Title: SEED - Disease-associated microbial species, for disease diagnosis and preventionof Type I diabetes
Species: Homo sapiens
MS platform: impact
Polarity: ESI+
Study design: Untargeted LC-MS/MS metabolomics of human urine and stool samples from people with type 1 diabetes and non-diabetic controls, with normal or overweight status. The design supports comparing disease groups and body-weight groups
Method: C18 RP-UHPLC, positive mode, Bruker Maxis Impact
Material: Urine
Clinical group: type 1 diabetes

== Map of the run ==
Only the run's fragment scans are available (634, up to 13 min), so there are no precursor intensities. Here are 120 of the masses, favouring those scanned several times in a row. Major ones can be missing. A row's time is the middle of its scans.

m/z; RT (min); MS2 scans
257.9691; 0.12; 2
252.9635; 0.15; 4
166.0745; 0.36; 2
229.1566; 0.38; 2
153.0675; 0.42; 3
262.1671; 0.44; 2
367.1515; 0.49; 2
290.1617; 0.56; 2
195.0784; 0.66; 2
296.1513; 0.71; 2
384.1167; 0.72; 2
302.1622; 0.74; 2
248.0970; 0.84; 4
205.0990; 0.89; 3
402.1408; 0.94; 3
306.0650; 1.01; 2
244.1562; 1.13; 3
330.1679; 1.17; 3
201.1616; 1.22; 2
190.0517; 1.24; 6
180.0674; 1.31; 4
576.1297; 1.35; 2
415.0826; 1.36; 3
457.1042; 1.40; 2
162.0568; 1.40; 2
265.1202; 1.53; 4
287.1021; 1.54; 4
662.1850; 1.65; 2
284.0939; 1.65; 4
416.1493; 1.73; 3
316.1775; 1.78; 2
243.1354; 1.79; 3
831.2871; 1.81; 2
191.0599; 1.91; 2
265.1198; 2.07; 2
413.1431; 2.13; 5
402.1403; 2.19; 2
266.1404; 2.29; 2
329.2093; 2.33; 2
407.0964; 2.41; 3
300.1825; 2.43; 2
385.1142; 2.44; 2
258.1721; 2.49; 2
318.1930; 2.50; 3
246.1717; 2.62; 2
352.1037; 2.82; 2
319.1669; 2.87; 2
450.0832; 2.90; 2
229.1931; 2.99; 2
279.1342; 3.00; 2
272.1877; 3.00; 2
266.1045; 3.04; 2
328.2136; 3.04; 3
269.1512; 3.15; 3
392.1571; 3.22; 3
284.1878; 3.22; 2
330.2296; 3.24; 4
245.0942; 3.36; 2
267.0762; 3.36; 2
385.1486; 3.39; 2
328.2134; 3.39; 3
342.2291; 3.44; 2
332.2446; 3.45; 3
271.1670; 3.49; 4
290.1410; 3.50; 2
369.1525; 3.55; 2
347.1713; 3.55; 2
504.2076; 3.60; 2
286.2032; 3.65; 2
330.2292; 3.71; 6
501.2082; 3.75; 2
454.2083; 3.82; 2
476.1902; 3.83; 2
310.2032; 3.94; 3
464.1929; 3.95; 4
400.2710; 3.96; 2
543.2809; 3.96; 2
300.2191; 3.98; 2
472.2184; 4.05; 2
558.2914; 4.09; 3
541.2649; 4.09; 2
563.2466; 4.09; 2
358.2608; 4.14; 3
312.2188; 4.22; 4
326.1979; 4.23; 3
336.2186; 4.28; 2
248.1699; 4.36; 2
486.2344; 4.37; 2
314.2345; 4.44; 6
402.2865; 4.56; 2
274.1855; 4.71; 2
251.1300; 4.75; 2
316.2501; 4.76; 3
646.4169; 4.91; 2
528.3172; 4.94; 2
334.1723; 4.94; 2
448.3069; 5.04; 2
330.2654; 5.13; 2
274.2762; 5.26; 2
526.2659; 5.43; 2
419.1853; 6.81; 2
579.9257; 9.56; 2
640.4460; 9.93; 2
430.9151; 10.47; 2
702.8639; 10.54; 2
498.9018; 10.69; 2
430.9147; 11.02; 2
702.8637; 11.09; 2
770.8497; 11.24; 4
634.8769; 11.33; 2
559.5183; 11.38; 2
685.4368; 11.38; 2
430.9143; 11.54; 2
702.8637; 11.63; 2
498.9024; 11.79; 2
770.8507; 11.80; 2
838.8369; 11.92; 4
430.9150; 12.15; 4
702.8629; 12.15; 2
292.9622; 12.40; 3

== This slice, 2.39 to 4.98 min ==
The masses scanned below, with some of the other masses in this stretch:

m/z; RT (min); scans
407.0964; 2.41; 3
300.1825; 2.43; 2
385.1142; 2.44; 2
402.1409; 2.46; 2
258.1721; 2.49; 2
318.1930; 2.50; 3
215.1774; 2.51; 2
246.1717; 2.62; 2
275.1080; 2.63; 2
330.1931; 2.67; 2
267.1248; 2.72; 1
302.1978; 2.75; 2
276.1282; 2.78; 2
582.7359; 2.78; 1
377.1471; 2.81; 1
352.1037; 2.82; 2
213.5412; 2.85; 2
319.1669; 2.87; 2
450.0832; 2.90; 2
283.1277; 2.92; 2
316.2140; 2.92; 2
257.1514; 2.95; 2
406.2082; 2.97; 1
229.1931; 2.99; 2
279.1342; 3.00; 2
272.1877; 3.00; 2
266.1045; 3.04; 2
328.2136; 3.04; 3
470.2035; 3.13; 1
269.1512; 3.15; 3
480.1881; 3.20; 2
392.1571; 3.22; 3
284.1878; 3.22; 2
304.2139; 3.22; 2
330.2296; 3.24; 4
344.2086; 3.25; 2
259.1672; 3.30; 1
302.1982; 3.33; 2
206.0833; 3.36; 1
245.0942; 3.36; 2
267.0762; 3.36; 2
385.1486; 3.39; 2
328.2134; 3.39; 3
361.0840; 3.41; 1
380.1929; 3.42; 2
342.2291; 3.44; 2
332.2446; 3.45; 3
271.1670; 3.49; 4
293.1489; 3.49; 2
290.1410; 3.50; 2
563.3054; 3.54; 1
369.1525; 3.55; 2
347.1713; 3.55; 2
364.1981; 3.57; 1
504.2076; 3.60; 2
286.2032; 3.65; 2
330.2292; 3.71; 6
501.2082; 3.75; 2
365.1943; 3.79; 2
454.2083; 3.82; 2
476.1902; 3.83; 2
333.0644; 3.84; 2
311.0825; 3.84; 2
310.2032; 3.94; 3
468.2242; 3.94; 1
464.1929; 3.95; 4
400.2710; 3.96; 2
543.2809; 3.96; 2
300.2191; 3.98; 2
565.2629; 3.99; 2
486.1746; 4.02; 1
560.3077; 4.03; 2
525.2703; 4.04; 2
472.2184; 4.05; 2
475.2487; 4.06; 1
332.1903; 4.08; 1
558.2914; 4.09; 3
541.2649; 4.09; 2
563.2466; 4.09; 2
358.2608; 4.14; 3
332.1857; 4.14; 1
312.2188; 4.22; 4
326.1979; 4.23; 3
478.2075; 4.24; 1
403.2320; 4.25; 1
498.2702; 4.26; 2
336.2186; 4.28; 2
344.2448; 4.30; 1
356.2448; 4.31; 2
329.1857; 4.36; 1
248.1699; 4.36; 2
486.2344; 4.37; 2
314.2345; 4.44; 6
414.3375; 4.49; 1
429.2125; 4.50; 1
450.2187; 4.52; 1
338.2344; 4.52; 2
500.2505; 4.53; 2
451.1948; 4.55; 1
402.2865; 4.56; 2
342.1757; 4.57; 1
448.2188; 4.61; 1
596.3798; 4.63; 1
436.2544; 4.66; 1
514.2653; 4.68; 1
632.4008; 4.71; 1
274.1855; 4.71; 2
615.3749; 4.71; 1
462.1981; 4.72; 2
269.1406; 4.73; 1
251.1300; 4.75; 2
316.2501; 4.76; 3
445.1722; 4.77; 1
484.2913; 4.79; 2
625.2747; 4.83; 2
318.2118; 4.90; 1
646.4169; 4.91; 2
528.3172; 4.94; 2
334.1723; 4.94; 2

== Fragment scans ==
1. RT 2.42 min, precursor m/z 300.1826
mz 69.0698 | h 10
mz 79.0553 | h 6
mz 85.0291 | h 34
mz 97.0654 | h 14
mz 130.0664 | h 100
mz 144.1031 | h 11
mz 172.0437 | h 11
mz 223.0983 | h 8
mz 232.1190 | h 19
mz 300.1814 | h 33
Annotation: The ion is C15H26NO5+. Confidence 0.92.
Peak assignments: 69.0698: C5H9+ | 79.0553: C6H7+ | 85.0291: C4H5O2+ | 97.0654: C6H9O+ | 130.0664: C9H8N+ | 144.1031: C7H14NO2+ | 223.0983: C12H15O4+ | 232.1190: C10H18NO5+ | 300.1814: C15H26NO5+ (precursor)

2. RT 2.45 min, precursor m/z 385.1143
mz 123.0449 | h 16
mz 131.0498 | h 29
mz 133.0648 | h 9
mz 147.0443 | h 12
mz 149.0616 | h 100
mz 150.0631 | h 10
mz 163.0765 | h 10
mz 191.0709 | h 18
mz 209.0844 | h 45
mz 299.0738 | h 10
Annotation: The ion is C17H21O10+. Confidence 0.99.
Peak assignments: 123.0449: C7H7O2+ | 131.0498: C9H7O+ | 133.0648: C9H9O+ | 147.0443: C9H7O2+ | 149.0616: C9H9O2+ | 163.0765: C10H11O2+ | 191.0709: C11H11O3+ | 209.0844: C11H13O4+

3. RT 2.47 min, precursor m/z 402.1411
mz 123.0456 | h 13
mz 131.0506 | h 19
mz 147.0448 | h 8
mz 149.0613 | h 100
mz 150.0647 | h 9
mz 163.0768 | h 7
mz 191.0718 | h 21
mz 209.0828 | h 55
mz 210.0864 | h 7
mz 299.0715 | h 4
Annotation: C17H24NO10+; most likely C17H20O10 as [M+NH4]+. No structure assigned. Confidence 0.98.
Peak assignments: 123.0456: C7H7O2+ | 131.0506: C9H7O+ | 147.0448: C9H7O2+ | 149.0613: C9H9O2+ | 163.0768: C10H11O2+ | 191.0718: C11H11O3+ | 209.0828: C11H13O4+
Ranked candidates for C17H20O10 [M+NH4]+: O=C1CCC(Cc2ccc(O)c(OC3OC(C(=O)O)C(O)C(O)C3O)c2)O1 0.18 | O=C1CCC(Cc2ccc(OC3OC(C(=O)O)C(O)C(O)C3O)c(O)c2)O1 0.10 | something else 0.72

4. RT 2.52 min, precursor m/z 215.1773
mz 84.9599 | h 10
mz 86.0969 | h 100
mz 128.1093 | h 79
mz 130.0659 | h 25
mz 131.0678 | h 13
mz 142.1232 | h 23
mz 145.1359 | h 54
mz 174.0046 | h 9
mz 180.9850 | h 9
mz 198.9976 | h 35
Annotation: C11H23N2O2+; most likely C11H22N2O2 as [M+H]+. No structure assigned. Confidence 0.93. Likely class: Carboxylic acids and derivatives.
Peak assignments: 86.0969: C5H12N+ | 128.1093: C7H14NO+ | 142.1232: C8H16NO+ | 145.1359: C7H17N2O+

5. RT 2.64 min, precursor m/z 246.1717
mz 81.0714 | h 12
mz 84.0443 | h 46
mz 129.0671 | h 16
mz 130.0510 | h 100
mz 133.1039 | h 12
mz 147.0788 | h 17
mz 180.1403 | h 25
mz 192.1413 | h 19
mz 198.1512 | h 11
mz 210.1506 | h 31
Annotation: The ion is C12H24NO4+. Confidence 0.97.
Peak assignments: 81.0714: C6H9+ | 84.0443: C4H6NO+ | 130.0510: C5H8NO3+ | 180.1403: C11H18NO+ | 192.1413: C12H18NO+ | 198.1512: C11H20NO2+ | 210.1506: C12H20NO2+

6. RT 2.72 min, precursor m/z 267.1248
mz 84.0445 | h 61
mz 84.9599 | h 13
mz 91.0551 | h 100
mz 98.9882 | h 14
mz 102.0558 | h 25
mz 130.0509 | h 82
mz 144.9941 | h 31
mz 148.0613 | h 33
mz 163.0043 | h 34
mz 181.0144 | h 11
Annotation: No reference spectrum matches. No confident formula. By mass alone: 130.0509 C5H8NO3+, 102.0558 C4H8NO2+, 91.0551 C7H7+.

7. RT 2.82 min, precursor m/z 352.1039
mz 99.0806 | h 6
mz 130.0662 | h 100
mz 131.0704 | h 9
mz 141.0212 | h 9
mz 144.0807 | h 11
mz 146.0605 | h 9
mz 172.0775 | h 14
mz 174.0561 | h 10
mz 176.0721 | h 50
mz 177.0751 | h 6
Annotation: C16H18NO8+; most likely C16H17NO8 as [M+H]+. No structure assigned. Confidence 0.98.
Peak assignments: 99.0806: C6H11O+ | 130.0662: C9H8N+ | 144.0807: C10H10N+ | 146.0605: C9H8NO+ | 172.0775: C11H10NO+ | 174.0561: C10H8NO2+ | 176.0721: C10H10NO2+
Ranked candidates for C16H17NO8 [M+H]+: O=C(O)Cc1cn(C2OC(C(=O)O)C(O)C(O)C2O)c2ccccc12 (in silico) 0.19 | Indolylacetylglucuronide, O=C(Cc1c[nH]c2ccccc12)OC1OC(C(=O)O)C(O)C(O)C1O 0.04 | something else 0.77

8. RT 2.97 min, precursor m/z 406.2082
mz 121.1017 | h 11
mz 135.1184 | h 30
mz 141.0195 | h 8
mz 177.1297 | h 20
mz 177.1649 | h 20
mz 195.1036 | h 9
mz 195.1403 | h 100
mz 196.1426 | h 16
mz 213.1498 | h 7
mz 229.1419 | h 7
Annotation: C18H32NO9+; most likely C18H28O9 as [M+NH4]+. No structure assigned. Confidence 0.96.
Peak assignments: 121.1017: C9H13+ | 135.1184: C10H15+ | 141.0195: C6H5O4+ | 177.1297: C12H17O+ | 177.1649: C13H21+ | 195.1036: C11H15O3+ | 195.1403: C12H19O2+ | 213.1498: C12H21O3+

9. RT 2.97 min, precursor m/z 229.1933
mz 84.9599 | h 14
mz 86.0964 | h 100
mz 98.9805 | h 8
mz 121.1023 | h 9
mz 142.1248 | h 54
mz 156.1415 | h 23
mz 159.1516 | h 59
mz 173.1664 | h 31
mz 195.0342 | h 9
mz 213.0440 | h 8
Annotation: Tentative composition C12H25N2O2+. This spectrum alone may not be enough to confirm it. Confidence 0.58.
Peak assignments: 86.0964: C5H12N+ | 121.1023: C9H13+ | 142.1248: C8H16NO+ | 159.1516: C8H19N2O+ | 173.1664: C9H21N2O+
Ranked candidates for C12H24N2O2 [M+H]+: N-[5-(propanoylamino)pentyl]butanamide, CCCC(=O)NCCCCCNC(=O)CC 0.19 | something else 0.81

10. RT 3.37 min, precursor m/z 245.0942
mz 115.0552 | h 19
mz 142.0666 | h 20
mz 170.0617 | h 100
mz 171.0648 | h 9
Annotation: C13H13N2O3+; most likely C13H12N2O3 as [M+H]+. No structure assigned. Confidence 1.00. Likely class: Carboxylic acids and derivatives.
Peak assignments: 115.0552: C9H7+ | 142.0666: C10H8N+ | 170.0617: C11H8NO+

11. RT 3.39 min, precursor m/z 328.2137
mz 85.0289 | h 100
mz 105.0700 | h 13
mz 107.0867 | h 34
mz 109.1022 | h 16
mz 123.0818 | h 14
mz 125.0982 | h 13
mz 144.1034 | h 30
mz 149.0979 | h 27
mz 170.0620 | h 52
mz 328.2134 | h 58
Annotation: Level 3: CAR 10:2;O | C17H29NO5 | [M+H]+.
Peak assignments: 85.0289: C4H5O2+ | 105.0700: C8H9+ | 107.0867: C8H11+ | 109.1022: C8H13+ | 123.0818: C8H11O+ | 125.0982: C8H13O+ | 144.1034: C7H14NO2+ | 149.0979: C10H13O+ | 170.0620: C11H8NO+ | 328.2134: C17H30NO5+ (precursor)

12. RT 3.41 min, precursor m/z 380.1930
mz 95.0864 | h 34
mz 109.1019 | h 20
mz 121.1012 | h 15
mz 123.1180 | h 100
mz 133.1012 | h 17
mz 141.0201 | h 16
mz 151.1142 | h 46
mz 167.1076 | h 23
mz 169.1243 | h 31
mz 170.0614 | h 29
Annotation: The ion is C16H30NO9+. Confidence 0.97.
Peak assignments: 95.0864: C7H11+ | 109.1019: C8H13+ | 121.1012: C9H13+ | 123.1180: C9H15+ | 133.1012: C10H13+ | 141.0201: C6H5O4+ | 151.1142: C10H15O+ | 167.1076: C10H15O2+ | 169.1243: C10H17O2+ | 170.0614: C11H8NO+

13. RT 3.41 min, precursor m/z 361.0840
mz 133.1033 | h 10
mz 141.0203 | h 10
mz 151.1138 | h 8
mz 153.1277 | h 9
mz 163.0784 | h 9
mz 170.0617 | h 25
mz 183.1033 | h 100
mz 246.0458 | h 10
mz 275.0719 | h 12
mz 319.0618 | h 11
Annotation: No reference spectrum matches. Formula candidates: C12H17N4O7S+ 0.30. By mass alone: 133.1033 C10H13+.

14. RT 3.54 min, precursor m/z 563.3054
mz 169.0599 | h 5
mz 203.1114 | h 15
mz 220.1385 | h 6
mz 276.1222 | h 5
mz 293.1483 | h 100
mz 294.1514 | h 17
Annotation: Tentative composition C26H44N4NaO8+. Confidence 0.65.
Peak assignments: 169.0599: C5H10N2NaO3+ | 203.1114: C5H16N4NaO3+

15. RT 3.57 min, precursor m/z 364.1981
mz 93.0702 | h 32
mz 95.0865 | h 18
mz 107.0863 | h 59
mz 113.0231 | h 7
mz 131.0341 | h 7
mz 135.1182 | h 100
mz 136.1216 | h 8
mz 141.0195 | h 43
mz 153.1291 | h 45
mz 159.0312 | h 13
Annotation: Level 3: related to the [M+NH4]+ ion of 2-(hydroxymethyl)-6-[4-(hydroxymethyl)-1-propan-2-ylcyclohex-3-en-1-yl]oxyoxane-3,4,5-triol, CC(C)C1(OC2OC(CO)C(O)C(O)C2O)CC=C(CO)CC1, with +O -H2 (+13.9793 Da). (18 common, 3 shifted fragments) So [M+NH4]+ of C16H26O8. Treat the relationship as a lead only.
Peak assignments: 93.0702: C7H9+ | 95.0865: C7H11+ | 107.0863: C8H11+ | 135.1182: C10H15+ | 141.0195: C6H5O4+ | 153.1291: C10H17O+ | 159.0312: C6H7O5+

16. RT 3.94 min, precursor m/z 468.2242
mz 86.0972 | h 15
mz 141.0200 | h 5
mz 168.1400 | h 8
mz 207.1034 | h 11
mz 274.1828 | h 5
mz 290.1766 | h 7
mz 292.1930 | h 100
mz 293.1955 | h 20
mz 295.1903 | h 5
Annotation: C23H34NO9+; most likely C23H33NO9 as [M+H]+. No structure assigned. Confidence 0.91.
Peak assignments: 86.0972: C5H12N+ | 141.0200: C6H5O4+ | 168.1400: C10H18NO+ | 207.1034: C12H15O3+ | 274.1828: C17H24NO2+ | 290.1766: C17H24NO3+ | 292.1930: C17H26NO3+ | 295.1903: C17H27O4+
Ranked candidates for C23H33NO9 [M+H]+: COc1cc(CCCCC(=O)N2CCCCC2)ccc1OC1OC(C(=O)O)C(O)C(O)C1O (in silico) 0.20 | something else 0.80

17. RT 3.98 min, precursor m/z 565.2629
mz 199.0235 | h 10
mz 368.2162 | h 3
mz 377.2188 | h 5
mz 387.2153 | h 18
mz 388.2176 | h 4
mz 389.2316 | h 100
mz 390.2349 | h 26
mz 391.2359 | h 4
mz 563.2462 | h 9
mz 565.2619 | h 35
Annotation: Level 3: related to the [M+Na]+ ion of Cholic acid glucuronide, CC(CCC(=O)O)C1CCC2C3C(O)CC4CC(OC5OC(C(=O)O)C(O)C(O)C5O)CCC4(C)C3CC(O)C12C, with -C3H6 (-42.0470 Da). (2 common, 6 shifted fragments) Formula C27H42O11, [M+Na]+. The link is tentative.
Peak assignments: 199.0235: C6H8NaO6+ | 387.2153: C21H32NaO5+ | 389.2316: C21H34NaO5+ | 565.2619: C27H42NaO11+ (precursor)

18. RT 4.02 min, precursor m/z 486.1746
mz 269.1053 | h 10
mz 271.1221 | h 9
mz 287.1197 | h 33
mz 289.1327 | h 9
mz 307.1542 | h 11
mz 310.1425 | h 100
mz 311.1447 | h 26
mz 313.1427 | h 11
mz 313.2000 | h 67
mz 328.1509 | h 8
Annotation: C23H29NNaO9+; most likely C23H29NO9 as [M+Na]+. No structure assigned. Confidence 0.89. Likely class: Organooxygen compounds. Another ion of the same compound would help confirm this.
Peak assignments: 269.1053: C13H17O6+ | 310.1425: C17H21NNaO3+ | 313.1427: C17H22NaO4+

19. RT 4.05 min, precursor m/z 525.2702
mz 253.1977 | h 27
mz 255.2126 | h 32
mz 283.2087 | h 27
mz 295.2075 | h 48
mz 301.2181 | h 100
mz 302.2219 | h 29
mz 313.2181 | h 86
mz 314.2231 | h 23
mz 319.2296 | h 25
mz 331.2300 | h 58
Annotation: C27H41O10+; most likely C27H40O10 as [M+H]+. No structure assigned. Confidence 0.79.
Peak assignments: 253.1977: C19H25+ | 255.2126: C19H27+ | 283.2087: C20H27O+ | 295.2075: C21H27O+ | 301.2181: C20H29O2+ | 313.2181: C21H29O2+ | 319.2296: C20H31O3+ | 331.2300: C21H31O3+
Ranked candidates for C27H40O10 [M+H]+: CC12CC(=O)C3C(CCC4CC(O)CCC43C)C1CCC2C(=O)COC1OC(C(=O)O)C(O)C(O)C1O 0.08 | CC12CC(=O)C3C(CCC4CC(OC5OC(C(=O)O)C(O)C(O)C5O)CCC43C)C1CCC2C(=O)CO 0.07 | CC12CCC(=O)CC1CCC1C2CCC2(C)C1CCC2(O)C(=O)COC1OC(C(=O)O)C(O)C(O)C1O (in silico) 0.03 | something else 0.82

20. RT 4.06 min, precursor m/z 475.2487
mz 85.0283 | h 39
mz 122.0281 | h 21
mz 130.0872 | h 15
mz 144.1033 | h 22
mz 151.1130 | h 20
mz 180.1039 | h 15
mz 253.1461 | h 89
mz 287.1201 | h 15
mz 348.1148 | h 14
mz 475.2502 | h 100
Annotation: C22H39N2O7S+; most likely C22H38N2O7S as [M+H]+. No structure assigned. Confidence 0.78.
Peak assignments: 85.0283: C4H5O2+ | 122.0281: C3H8NO2S+ | 130.0872: C6H12NO2+ | 144.1033: C7H14NO2+ | 151.1130: C10H15O+ | 180.1039: C10H14NO2+ | 253.1461: C14H21O4+ | 287.1201: C10H23O7S+ | 348.1148: C14H22NO7S+ | 475.2502: C22H39N2O7S+ (precursor)
Ranked candidates for C22H38N2O7S [M+H]+: CCCCCC=CC(CC(=O)OC(CC(=O)[O-])C[N+](C)(C)C)SCC(NC(C)=O)C(=O)O (in silico) 0.17 | something else 0.83

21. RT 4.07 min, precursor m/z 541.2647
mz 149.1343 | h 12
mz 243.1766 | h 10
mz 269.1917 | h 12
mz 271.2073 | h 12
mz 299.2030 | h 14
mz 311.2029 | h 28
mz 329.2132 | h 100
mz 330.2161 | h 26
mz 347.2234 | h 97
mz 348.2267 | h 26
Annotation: Tentatively CC12CCC(OC3OC(C(=O)O)C(O)C(O)C3O)CC1CCC1C2C(=O)CC2(C)C1CCC2(O)C(=O)CO or a related isomer (C27H40O11, [M+H]+). Confidence 0.52. Likely class: Steroids and steroid derivatives.
Peak assignments: 149.1343: C11H17+ | 243.1766: C17H23O+ | 269.1917: C19H25O+ | 271.2073: C19H27O+ | 299.2030: C20H27O2+ | 311.2029: C21H27O2+ | 329.2132: C21H29O3+ | 347.2234: C21H31O4+
Ranked candidates for C27H40O11 [M+H]+: CC12CCC(OC3OC(C(=O)O)C(O)C(O)C3O)CC1CCC1C2C(=O)CC2(C)C1CCC2(O)C(=O)CO 0.33 | CC12CCC(O)CC1CCC1C2C(=O)CC2(C)C1CCC2(O)C(=O)COC1OC(C(=O)O)C(O)C(O)C1O 0.23 | something else 0.44

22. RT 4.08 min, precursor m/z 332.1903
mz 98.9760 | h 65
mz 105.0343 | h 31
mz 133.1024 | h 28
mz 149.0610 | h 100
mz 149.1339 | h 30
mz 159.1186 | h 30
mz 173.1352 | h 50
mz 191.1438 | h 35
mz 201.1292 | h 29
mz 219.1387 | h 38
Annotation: Tentative composition C16H30NO4S+. This scan alone may not settle the call. Confidence 0.89.
Peak assignments: 98.9760: H3O4S+ | 105.0343: C7H5O+ | 133.1024: C10H13+ | 149.0610: C9H9O2+ | 149.1339: C11H17+ | 159.1186: C12H15+ | 173.1352: C13H17+ | 191.1438: C13H19O+ | 201.1292: C14H17O+ | 219.1387: C14H19O2+

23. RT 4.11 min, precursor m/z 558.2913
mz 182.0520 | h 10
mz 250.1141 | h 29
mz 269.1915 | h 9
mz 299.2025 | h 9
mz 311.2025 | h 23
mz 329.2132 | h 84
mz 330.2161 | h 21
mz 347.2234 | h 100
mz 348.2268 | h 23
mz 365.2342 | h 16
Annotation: Elutes with scan 21, and together they fit one molecule, C27H40O11, as [M+H]+ there and [M+NH4]+ here. The ion is then C27H44NO11+.
Peak assignments: 269.1915: C19H25O+ | 299.2025: C20H27O2+ | 329.2132: C21H29O3+ | 347.2234: C21H31O4+ | 365.2342: C21H33O5+
Ranked candidates for C27H40O11 [M+NH4]+: CC12CCC(OC3OC(C(=O)O)C(O)C(O)C3O)CC1CCC1C2C(=O)CC2(C)C1CCC2(O)C(=O)CO 0.30 | CC12CCC(O)CC1CCC1C2C(=O)CC2(C)C1CCC2(O)C(=O)COC1OC(C(=O)O)C(O)C(O)C1O 0.19 | something else 0.51

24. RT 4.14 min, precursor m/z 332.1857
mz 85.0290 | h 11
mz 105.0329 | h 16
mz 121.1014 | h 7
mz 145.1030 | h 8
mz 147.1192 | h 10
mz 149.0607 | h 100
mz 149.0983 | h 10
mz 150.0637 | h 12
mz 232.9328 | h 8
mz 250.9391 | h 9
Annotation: Tentative composition C19H26NO4+. This scan alone may not settle the call. Confidence 0.78.
Peak assignments: 85.0290: C4H5O2+ | 121.1014: C9H13+ | 145.1030: C11H13+ | 147.1192: C11H15+ | 149.0607: C9H9O2+ | 149.0983: C10H13O+

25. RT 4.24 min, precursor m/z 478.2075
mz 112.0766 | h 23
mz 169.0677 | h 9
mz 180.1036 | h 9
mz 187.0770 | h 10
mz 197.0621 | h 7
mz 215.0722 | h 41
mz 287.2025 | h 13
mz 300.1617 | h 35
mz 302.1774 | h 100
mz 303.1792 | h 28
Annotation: Tentative composition C24H32NO9+. This scan alone may not settle the call. Confidence 0.70.
Peak assignments: 112.0766: C6H10NO+ | 169.0677: C12H9O+ | 180.1036: C10H14NO2+ | 187.0770: C12H11O2+ | 197.0621: C13H9O2+ | 215.0722: C13H11O3+ | 287.2025: C19H27O2+ | 300.1617: C18H22NO3+ | 302.1774: C18H24NO3+

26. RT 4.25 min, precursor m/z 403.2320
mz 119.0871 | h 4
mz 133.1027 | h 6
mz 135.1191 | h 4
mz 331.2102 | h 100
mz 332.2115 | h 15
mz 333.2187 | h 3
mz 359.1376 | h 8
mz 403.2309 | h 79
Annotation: C18H36NaO8+; most likely C18H36O8 as [M+Na]+. No structure assigned. Confidence 0.83.
Peak assignments: 119.0871: C9H11+ | 133.1027: C10H13+ | 135.1191: C10H15+ | 331.2102: C15H32NaO6+ | 403.2309: C18H36NaO8+ (precursor)

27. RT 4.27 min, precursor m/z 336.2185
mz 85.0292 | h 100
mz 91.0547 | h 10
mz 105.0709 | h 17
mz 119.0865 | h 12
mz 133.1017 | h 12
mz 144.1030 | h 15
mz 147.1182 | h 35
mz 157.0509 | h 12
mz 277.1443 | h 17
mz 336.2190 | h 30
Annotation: A weak lead: CAR 12:4, C19H29NO4, [M+H]+. Confidence 0.63.
Peak assignments: 85.0292: C4H5O2+ | 91.0547: C7H7+ | 105.0709: C8H9+ | 119.0865: C9H11+ | 133.1017: C10H13+ | 144.1030: C7H14NO2+ | 147.1182: C11H15+ | 157.0509: C7H9O4+ | 277.1443: C16H21O4+ | 336.2190: C19H30NO4+ (precursor)

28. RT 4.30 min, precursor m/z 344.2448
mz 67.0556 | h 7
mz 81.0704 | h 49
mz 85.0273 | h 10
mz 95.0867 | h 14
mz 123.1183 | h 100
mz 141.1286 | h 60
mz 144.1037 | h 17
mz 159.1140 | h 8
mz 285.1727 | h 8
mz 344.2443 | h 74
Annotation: C18H34NO5+; most likely C18H33NO5 as [M+H]+. No structure assigned. Confidence 0.84.
Peak assignments: 67.0556: C5H7+ | 81.0704: C6H9+ | 95.0867: C7H11+ | 123.1183: C9H15+ | 141.1286: C9H17O+ | 144.1037: C7H14NO2+ | 285.1727: C15H25O5+ | 344.2443: C18H34NO5+ (precursor)

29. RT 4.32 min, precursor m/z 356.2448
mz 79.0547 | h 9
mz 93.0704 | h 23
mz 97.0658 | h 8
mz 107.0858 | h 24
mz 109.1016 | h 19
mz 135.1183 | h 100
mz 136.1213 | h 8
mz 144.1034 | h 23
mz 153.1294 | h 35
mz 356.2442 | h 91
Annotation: C19H34NO5+; most likely C19H33NO5 as [M+H]+. No structure assigned. Confidence 0.71.
Peak assignments: 79.0547: C6H7+ | 93.0704: C7H9+ | 97.0658: C6H9O+ | 107.0858: C8H11+ | 109.1016: C8H13+ | 135.1183: C10H15+ | 144.1034: C7H14NO2+ | 153.1294: C10H17O+ | 356.2442: C19H34NO5+ (precursor)

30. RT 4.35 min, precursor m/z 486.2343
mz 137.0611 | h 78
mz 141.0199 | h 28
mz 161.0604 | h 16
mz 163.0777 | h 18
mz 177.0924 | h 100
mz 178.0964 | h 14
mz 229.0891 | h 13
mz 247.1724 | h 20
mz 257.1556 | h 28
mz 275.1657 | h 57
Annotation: C23H36NO10+; most likely C23H32O10 as [M+NH4]+. No structure assigned. Confidence 0.96.
Peak assignments: 137.0611: C8H9O2+ | 141.0199: C6H5O4+ | 161.0604: C10H9O2+ | 163.0777: C10H11O2+ | 177.0924: C11H13O2+ | 229.0891: C14H13O3+ | 247.1724: C16H23O2+ | 257.1556: C17H21O2+ | 275.1657: C17H23O3+

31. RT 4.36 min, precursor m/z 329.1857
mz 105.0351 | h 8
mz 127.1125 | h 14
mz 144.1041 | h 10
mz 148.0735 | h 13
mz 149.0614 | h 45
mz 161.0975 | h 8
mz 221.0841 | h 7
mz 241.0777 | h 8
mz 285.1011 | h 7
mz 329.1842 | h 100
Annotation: Tentative composition C17H26N2NaO3+. This scan alone may not settle the call. Confidence 0.77.
Peak assignments: 105.0351: C7H5O+ | 127.1125: C8H15O+ | 144.1041: C7H14NO2+ | 148.0735: C7H11NNaO+ | 149.0614: C9H9O2+ | 161.0975: C11H13O+ | 329.1842: C17H26N2NaO3+ (precursor)

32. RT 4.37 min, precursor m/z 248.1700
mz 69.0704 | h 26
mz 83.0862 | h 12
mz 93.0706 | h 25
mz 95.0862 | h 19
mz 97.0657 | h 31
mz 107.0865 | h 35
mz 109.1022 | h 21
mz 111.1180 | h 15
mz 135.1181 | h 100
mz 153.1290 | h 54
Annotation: The ion is C12H26NO2S+. This scan alone may not settle the call. Confidence 0.94.
Peak assignments: 69.0704: C5H9+ | 83.0862: C6H11+ | 93.0706: C7H9+ | 95.0862: C7H11+ | 97.0657: C6H9O+ | 107.0865: C8H11+ | 109.1022: C8H13+ | 111.1180: C8H15+ | 135.1181: C10H15+ | 153.1290: C10H17O+

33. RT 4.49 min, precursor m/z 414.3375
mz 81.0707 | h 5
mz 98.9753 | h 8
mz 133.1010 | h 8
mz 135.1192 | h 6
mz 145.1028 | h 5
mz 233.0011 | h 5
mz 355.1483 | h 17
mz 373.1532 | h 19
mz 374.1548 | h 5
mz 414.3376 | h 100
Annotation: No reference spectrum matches. No confident formula. By mass alone: 145.1028 C11H13+, 135.1192 C10H15+, 81.0707 C6H9+.

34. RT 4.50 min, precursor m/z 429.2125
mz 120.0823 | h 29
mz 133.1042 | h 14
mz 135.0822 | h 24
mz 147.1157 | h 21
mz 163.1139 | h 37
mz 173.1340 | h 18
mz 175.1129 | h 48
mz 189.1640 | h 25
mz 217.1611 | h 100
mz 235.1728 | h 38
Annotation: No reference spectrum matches. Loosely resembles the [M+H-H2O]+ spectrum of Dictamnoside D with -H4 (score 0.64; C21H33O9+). No confident formula. By mass alone: 173.1340 C13H17+, 120.0823 C8H10N+.

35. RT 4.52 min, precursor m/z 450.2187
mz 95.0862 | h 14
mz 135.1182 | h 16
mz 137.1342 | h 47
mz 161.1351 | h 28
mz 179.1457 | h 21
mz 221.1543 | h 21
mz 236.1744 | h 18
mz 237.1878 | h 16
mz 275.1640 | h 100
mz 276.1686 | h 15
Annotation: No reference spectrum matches. No confident formula. By mass alone: 137.1342 C10H17+, 135.1182 C10H15+, 95.0862 C7H11+.

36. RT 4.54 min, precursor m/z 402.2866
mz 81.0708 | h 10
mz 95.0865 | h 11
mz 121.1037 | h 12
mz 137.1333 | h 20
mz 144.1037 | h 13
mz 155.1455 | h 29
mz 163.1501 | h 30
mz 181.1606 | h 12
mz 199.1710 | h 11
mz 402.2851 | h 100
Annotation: C21H40NO6+; most likely C21H39NO6 as [M+H]+. No structure assigned. Confidence 0.88.
Peak assignments: 81.0708: C6H9+ | 95.0865: C7H11+ | 137.1333: C10H17+ | 144.1037: C7H14NO2+ | 155.1455: C10H19O+ | 163.1501: C12H19+ | 181.1606: C12H21O+ | 199.1710: C12H23O2+ | 402.2851: C21H40NO6+ (precursor)

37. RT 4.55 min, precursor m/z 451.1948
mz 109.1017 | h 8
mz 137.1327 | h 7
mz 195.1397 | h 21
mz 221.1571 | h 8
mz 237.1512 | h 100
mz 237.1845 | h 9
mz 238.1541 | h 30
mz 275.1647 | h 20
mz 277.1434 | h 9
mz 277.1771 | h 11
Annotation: Tentative composition C21H32NaO9+. This scan alone may not settle the call. Confidence 0.85.
Peak assignments: 109.1017: C8H13+ | 137.1327: C10H17+ | 195.1397: C12H19O2+ | 221.1571: C14H21O2+ | 237.1512: C14H21O3+ | 237.1845: C13H26NaO2+ | 275.1647: C15H24NaO3+

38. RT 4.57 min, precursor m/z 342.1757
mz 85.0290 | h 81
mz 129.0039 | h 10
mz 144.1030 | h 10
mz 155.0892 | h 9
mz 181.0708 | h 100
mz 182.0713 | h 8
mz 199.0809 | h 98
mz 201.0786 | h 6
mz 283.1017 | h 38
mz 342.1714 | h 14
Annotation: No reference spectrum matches. No confident formula. Precursor loses C3H9N to 283.1017. By mass alone: 85.0290 C4H5O2+.

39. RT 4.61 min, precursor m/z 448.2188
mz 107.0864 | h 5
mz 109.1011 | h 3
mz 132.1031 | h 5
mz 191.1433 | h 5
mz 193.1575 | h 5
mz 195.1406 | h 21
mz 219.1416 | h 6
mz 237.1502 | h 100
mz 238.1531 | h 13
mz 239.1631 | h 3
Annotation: The ion is C20H34NO10+. Confidence 0.92.
Peak assignments: 107.0864: C8H11+ | 191.1433: C13H19O+ | 195.1406: C12H19O2+ | 219.1416: C14H19O2+ | 237.1502: C14H21O3+

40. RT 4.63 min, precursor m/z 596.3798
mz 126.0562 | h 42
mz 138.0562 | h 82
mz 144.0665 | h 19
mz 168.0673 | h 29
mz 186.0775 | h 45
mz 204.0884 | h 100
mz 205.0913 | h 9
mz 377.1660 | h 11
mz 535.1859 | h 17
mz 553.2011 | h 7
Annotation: Tentatively CC(=O)NC1C(OC2CC3C4CCC(C(C)CCC(=O)O)C4(C)CCC3C3(C)CCC(O)CC23)OC(CO)C(O)C1O or a related isomer (C32H53NO9, [M+H]+). Confidence 0.52. Likely class: Steroids and steroid derivatives.
Peak assignments: 126.0562: C6H8NO2+ | 138.0562: C7H8NO2+ | 144.0665: C6H10NO3+ | 168.0673: C8H10NO3+ | 186.0775: C8H12NO4+ | 204.0884: C8H14NO5+
Ranked candidates for C32H53NO9 [M+H]+: CC(=O)NC1C(OC2CC3C4CCC(C(C)CCC(=O)O)C4(C)CCC3C3(C)CCC(O)CC23)OC(CO)C(O)C1O 0.11 | CC(=O)NC1C(OC2CCC3(C)C(C2)CC(O)C2C3CCC3(C)C(C(C)CCC(=O)O)CCC23)OC(CO)C(O)C1O 0.08 | CC(=O)NC1C(OC2CC3CC(O)CCC3(C)C3CCC4(C)C(C(C)CCC(=O)O)CCC4C23)OC(CO)C(O)C1O 0.05 | CC(=O)NC1C(OC2CCC3(C)C(CCC4C3CC(O)C3(C)C(C(C)CCC(=O)O)CCC43)C2)OC(CO)C(O)C1O 0.05 | CC(=O)NC1C(OC2CCC3(C)C(C2)C(O)CC2C4CCC(C(C)CCC(=O)O)C4(C)CCC23)OC(CO)C(O)C1O 0.04 | something else 0.67

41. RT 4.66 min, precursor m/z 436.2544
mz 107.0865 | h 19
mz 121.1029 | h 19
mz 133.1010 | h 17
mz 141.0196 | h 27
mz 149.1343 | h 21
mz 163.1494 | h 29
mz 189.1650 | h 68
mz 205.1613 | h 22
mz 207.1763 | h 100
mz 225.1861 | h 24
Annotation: Tentative composition C20H38NO9+.
Peak assignments: 107.0865: C8H11+ | 121.1029: C9H13+ | 133.1010: C10H13+ | 141.0196: C6H5O4+ | 149.1343: C11H17+ | 163.1494: C12H19+ | 189.1650: C14H21+ | 205.1613: C14H21O+ | 207.1763: C14H23O+ | 225.1861: C14H25O2+

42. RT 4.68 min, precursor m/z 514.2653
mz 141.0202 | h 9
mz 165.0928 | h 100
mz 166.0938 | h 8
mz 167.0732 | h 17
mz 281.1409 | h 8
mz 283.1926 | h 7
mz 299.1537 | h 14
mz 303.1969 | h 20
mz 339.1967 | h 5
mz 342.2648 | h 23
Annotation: The ion is C25H40NO10+. Confidence 0.97.
Peak assignments: 141.0202: C6H5O4+ | 165.0928: C10H13O2+ | 167.0732: C9H11O3+ | 281.1409: C15H21O5+ | 283.1926: C16H27O4+ | 299.1537: C15H23O6+ | 303.1969: C19H27O3+ | 339.1967: C22H27O3+ | 342.2648: C19H36NO4+

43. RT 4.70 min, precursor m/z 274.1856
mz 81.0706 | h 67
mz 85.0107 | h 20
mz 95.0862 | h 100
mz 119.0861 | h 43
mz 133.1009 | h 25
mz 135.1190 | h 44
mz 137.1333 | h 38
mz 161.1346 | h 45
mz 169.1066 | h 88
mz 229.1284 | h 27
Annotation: Tentative composition C14H28NO2S+. Confidence 0.76.
Peak assignments: 81.0706: C6H9+ | 85.0107: C4H5S+ | 95.0862: C7H11+ | 119.0861: C9H11+ | 133.1009: C10H13+ | 135.1190: C10H15+ | 137.1333: C10H17+ | 161.1346: C12H17+ | 169.1066: C10H17S+ | 229.1284: C12H21O2S+

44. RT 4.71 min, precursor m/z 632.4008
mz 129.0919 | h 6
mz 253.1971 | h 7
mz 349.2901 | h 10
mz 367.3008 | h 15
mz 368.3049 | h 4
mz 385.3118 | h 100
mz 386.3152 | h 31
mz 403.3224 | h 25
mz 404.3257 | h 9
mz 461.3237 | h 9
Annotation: C32H58NO11+; most likely C32H54O11 as [M+NH4]+. No structure assigned. Some main peaks are unassigned, so the spectrum may be mixed.

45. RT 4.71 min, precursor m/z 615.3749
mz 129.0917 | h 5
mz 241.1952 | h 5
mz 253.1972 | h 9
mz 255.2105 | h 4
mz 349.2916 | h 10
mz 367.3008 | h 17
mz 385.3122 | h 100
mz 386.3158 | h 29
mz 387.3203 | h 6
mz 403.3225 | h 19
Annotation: Appears at about the same time as scan 44, and together they fit one molecule, C32H54O11, as [M+NH4]+ there and [M+H]+ here. That would make the ion C32H55O11+.
Peak assignments: 129.0917: C7H13O2+ | 241.1952: C18H25+ | 253.1972: C19H25+ | 385.3122: C26H41O2+ | 403.3225: C26H43O3+

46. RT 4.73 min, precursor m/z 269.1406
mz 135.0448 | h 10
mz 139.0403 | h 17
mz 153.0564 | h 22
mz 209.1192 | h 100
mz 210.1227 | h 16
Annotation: [M+H]+ of C14H20O5; best candidate, uncertain: CCCCCc1oc(CCC(=O)O)c(C(=O)O)c1C. Confidence 0.62.
Peak assignments: 135.0448: C8H7O2+ | 139.0403: C7H7O3+ | 153.0564: C8H9O3+ | 209.1192: C12H17O3+
Ranked candidates for C14H20O5 [M+H]+: CCCCCc1oc(CCC(=O)O)c(C(=O)O)c1C 0.62 | something else 0.38

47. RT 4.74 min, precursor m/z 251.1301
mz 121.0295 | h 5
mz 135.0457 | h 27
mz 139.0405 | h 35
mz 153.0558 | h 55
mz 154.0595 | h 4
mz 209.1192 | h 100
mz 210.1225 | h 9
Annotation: Elutes with scan 46, and together they fit one molecule, C14H20O5, as [M+H]+ there and [M+H-H2O]+ here. The ion is then C14H19O4+.
Peak assignments: 121.0295: C7H5O2+ | 135.0457: C8H7O2+ | 139.0405: C7H7O3+ | 153.0558: C8H9O3+ | 209.1192: C12H17O3+

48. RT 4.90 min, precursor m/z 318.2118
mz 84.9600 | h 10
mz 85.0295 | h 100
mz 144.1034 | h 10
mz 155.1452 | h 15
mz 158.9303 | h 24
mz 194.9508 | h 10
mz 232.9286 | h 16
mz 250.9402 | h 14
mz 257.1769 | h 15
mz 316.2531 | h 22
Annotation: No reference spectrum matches. No confident formula. By mass alone: 155.1452 C10H19O+, 85.0295 C4H5O2+.

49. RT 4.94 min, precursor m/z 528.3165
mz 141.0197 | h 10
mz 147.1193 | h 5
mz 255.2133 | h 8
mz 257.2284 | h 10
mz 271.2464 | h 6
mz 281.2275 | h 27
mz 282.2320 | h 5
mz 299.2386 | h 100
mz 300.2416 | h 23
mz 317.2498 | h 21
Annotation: Tentatively 17alpha-hydroxypregnanolone glucuronide, CC(=O)C1(O)CCC2C3CCC4CC(OC5OC(C(=O)O)C(O)C(O)C5O)CCC4(C)C3CCC21C or a related isomer (C27H42O9, [M+NH4]+). Confidence 0.50. Likely class: Steroids and steroid derivatives.
Peak assignments: 141.0197: C6H5O4+ | 147.1193: C11H15+ | 255.2133: C19H27+ | 257.2284: C19H29+ | 271.2464: C20H31+ | 281.2275: C21H29+ | 299.2386: C21H31O+ | 317.2498: C21H33O2+
Ranked candidates for C27H42O9 [M+NH4]+: 17alpha-hydroxypregnanolone glucuronide, CC(=O)C1(O)CCC2C3CCC4CC(OC5OC(C(=O)O)C(O)C(O)C5O)CCC4(C)C3CCC21C 0.41 | CC12CCC(OC3OC(C(=O)O)C(O)C(O)C3O)CC1CCC1C2CCC2(C)C(C(=O)CO)CCC12 0.03 | CC12CCC(O)CC1CCC1C2CCC2(C)C(C(=O)COC3OC(C(=O)O)C(O)C(O)C3O)CCC12 0.03 | something else 0.53

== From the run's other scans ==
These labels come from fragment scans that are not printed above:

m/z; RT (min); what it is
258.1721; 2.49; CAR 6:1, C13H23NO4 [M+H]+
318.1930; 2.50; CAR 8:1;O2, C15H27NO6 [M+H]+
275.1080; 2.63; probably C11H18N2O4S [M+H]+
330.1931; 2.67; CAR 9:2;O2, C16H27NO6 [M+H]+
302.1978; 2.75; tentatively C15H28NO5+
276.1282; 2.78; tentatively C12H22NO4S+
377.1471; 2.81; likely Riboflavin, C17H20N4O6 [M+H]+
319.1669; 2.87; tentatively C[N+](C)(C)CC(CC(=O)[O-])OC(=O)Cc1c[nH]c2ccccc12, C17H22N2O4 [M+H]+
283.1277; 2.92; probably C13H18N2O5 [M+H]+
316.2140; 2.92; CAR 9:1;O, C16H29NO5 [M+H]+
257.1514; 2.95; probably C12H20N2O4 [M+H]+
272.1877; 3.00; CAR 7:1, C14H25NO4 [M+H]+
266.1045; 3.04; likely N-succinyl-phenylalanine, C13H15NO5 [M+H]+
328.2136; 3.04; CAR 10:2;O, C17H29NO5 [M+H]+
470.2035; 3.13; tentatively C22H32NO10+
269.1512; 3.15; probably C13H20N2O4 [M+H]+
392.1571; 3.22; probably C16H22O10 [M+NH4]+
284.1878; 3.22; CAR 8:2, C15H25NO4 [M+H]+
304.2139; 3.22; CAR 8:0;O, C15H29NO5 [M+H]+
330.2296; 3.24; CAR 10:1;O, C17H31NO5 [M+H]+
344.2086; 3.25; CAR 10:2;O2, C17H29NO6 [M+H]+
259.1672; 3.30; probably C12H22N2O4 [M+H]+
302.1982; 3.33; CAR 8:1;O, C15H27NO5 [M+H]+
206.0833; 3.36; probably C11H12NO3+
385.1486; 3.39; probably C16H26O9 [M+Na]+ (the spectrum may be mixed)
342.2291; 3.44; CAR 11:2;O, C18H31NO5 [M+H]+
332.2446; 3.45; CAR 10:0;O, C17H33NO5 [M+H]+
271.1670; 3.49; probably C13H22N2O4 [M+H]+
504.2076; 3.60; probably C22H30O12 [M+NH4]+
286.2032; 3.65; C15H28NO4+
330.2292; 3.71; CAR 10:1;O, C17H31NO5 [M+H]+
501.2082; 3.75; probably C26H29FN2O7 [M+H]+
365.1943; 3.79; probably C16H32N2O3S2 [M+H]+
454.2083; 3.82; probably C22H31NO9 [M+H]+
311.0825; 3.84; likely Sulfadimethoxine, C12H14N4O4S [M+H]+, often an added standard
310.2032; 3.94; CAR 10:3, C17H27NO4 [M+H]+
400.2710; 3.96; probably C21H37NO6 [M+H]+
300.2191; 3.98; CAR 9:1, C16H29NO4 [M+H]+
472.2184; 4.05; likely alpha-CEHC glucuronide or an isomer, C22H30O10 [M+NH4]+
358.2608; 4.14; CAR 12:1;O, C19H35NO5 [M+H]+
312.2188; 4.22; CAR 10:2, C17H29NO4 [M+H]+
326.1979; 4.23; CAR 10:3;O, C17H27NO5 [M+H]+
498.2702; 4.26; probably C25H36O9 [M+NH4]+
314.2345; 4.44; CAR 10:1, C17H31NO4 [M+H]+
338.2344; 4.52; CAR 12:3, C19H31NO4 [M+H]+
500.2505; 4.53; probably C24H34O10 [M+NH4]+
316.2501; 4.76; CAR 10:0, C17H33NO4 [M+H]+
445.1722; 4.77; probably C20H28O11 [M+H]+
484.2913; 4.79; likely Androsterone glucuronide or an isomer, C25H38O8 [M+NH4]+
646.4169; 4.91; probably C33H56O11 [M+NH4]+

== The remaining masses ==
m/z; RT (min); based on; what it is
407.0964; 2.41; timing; probably [M+Na]+ of the molecule that gives 402.1409 (C17H20O10)
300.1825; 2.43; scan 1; C15H26NO5+
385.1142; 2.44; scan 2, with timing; probably [M+H]+ of the molecule that gives 402.1409 (C17H20O10)
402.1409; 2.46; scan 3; probably C17H20O10 [M+NH4]+
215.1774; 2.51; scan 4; probably C11H22N2O2 [M+H]+
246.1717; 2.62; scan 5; C12H24NO4+
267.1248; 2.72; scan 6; unknown
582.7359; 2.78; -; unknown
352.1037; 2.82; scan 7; probably C16H17NO8 [M+H]+
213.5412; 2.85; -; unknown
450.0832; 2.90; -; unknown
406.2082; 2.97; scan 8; probably C18H28O9 [M+NH4]+
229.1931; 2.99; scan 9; tentatively C12H25N2O2+
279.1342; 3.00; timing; probably [M+Na]+ of the molecule that gives 257.1514 (C12H20N2O4)
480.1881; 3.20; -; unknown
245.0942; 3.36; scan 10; probably C13H12N2O3 [M+H]+
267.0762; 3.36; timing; probably [M+Na]+ of the molecule that gives 245.0942 (C13H12N2O3)
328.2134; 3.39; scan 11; CAR 10:2;O, C17H29NO5 [M+H]+
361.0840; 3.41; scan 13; unknown
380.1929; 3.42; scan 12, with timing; probably [M+NH4]+ of the molecule that gives 385.1486 (C16H26O9)
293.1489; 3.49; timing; probably [M+Na]+ of the molecule that gives 271.1670 (C13H22N2O4)
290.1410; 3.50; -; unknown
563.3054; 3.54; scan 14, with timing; probably [2M+Na]+ of the molecule that gives 271.1670 (C13H22N2O4)
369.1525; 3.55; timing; probably [M+Na]+ of the molecule that gives 364.1981 (C16H26O8)
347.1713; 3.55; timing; probably [M+H]+ of the molecule that gives 364.1981 (C16H26O8)
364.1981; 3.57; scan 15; probably C16H26O8 [M+NH4]+
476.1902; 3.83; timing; probably [M+Na]+ of the molecule that gives 454.2083 (C22H31NO9)
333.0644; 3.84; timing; probably [M+Na]+ of the molecule that gives 311.0825 (likely Sulfadimethoxine), often an added standard
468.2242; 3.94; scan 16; probably C23H33NO9 [M+H]+
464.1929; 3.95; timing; probably [M+H]+ of the molecule that gives 486.1746 (C23H29NO9)
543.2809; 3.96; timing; probably [M+H]+ of the molecule that gives 565.2629 (C27H42O11)
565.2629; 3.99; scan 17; probably C27H42O11 [M+Na]+
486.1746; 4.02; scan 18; probably C23H29NO9 [M+Na]+
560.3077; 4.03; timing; probably [M+NH4]+ of the molecule that gives 565.2629 (C27H42O11)
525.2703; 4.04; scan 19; probably C27H40O10 [M+H]+
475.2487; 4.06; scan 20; probably C22H38N2O7S [M+H]+
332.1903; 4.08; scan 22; tentatively C16H30NO4S+
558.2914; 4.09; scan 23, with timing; probably [M+NH4]+ of the molecule that gives 541.2649 (C27H40O11)
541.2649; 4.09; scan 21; tentatively CC12CCC(OC3OC(C(=O)O)C(O)C(O)C3O)CC1CCC1C2C(=O)CC2(C)C1CCC2(O)C(=O)CO or an isomer, C27H40O11 [M+H]+
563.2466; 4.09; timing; probably [M+Na]+ of the molecule that gives 541.2649 (C27H40O11)
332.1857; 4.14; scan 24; tentatively C19H26NO4+
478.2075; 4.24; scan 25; tentatively C24H32NO9+
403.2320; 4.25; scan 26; probably C18H36O8 [M+Na]+
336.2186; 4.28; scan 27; tentatively CAR 12:4, C19H29NO4 [M+H]+
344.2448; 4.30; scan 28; probably C18H33NO5 [M+H]+
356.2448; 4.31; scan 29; probably C19H33NO5 [M+H]+
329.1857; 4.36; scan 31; tentatively C17H26N2NaO3+
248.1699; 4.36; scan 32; probably C12H26NO2S+
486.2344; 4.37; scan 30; probably C23H32O10 [M+NH4]+
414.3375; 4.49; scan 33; unknown
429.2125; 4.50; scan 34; unknown
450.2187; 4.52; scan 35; unknown
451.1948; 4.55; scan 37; tentatively C21H32NaO9+
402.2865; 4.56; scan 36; probably C21H39NO6 [M+H]+
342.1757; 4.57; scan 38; unknown
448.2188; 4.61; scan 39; C20H34NO10+
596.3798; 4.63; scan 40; tentatively CC(=O)NC1C(OC2CC3C4CCC(C(C)CCC(=O)O)C4(C)CCC3C3(C)CCC(O)CC23)OC(CO)C(O)C1O or an isomer, C32H53NO9 [M+H]+
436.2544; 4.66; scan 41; tentatively C20H38NO9+
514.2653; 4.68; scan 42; C25H40NO10+
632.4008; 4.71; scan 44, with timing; probably [M+NH4]+ of the molecule that gives 615.3749 (C32H54O11)
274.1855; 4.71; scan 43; tentatively C14H28NO2S+
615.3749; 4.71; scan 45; probably C32H54O11 [M+H]+
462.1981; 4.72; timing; probably [M+NH4]+ of the molecule that gives 445.1722 (C20H28O11)
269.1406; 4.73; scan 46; tentatively CCCCCc1oc(CCC(=O)O)c(C(=O)O)c1C, C14H20O5 [M+H]+
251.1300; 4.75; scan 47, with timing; probably [M+H-H2O]+ of the molecule that gives 269.1406 (tentatively CCCCCc1oc(CCC(=O)O)c(C(=O)O)c1C)
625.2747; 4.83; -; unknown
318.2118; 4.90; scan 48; unknown
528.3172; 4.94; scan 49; tentatively 17alpha-hydroxypregnanolone glucuronide or an isomer, C27H42O9 [M+NH4]+
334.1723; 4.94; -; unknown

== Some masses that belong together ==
- At 2.46 min, 3 masses probably come from one molecule, C17H20O10: 402.1409 [M+NH4]+, 385.1142 [M+H]+ and 407.0964 [M+Na]+.
- At 2.95 min, 2 masses probably come from one molecule, C12H20N2O4: 257.1514 [M+H]+ and 279.1342 [M+Na]+.
- At 3.36 min, 2 masses probably come from one molecule, C13H12N2O3: 245.0942 [M+H]+ and 267.0762 [M+Na]+.
- At 3.39 min, 2 masses probably come from one molecule, C16H26O9: 385.1486 [M+Na]+ and 380.1929 [M+NH4]+.
- At 3.49 min, 3 masses probably come from one molecule, C13H22N2O4: 271.1670 [M+H]+, 293.1489 [M+Na]+ and 563.3054 [2M+Na]+.
- At 3.57 min, 3 masses probably come from one molecule, C16H26O8: 364.1981 [M+NH4]+, 347.1713 [M+H]+ and 369.1525 [M+Na]+.
- At 3.82 min, 2 masses probably come from one molecule, C22H31NO9: 454.2083 [M+H]+ and 476.1902 [M+Na]+.
- At 3.84 min, 2 masses probably come from one molecule, likely Sulfadimethoxine (C12H14N4O4S), often an added standard: 311.0825 [M+H]+ and 333.0644 [M+Na]+.
- At 3.99 min, 3 masses probably come from one molecule, C27H42O11: 565.2629 [M+Na]+, 543.2809 [M+H]+ and 560.3077 [M+NH4]+.
- At 4.02 min, 2 masses probably come from one molecule, C23H29NO9: 486.1746 [M+Na]+ and 464.1929 [M+H]+.
- At 4.09 min, 3 masses probably come from one molecule, tentatively CC12CCC(OC3OC(C(=O)O)C(O)C(O)C3O)CC1CCC1C2C(=O)CC2(C)C1CCC2(O)C(=O)CO or an isomer (C27H40O11): 541.2649 [M+H]+, 563.2466 [M+Na]+ and 558.2914 [M+NH4]+.
- At 4.71 min, 2 masses probably come from one molecule, C32H54O11: 615.3749 [M+H]+ and 632.4008 [M+NH4]+.
- At 4.73 min, 2 masses probably come from one molecule, tentatively CCCCCc1oc(CCC(=O)O)c(C(=O)O)c1C (C14H20O5): 269.1406 [M+H]+ and 251.1300 [M+H-H2O]+.
- At 4.77 min, 2 masses probably come from one molecule, C20H28O11: 445.1722 [M+H]+ and 462.1981 [M+NH4]+.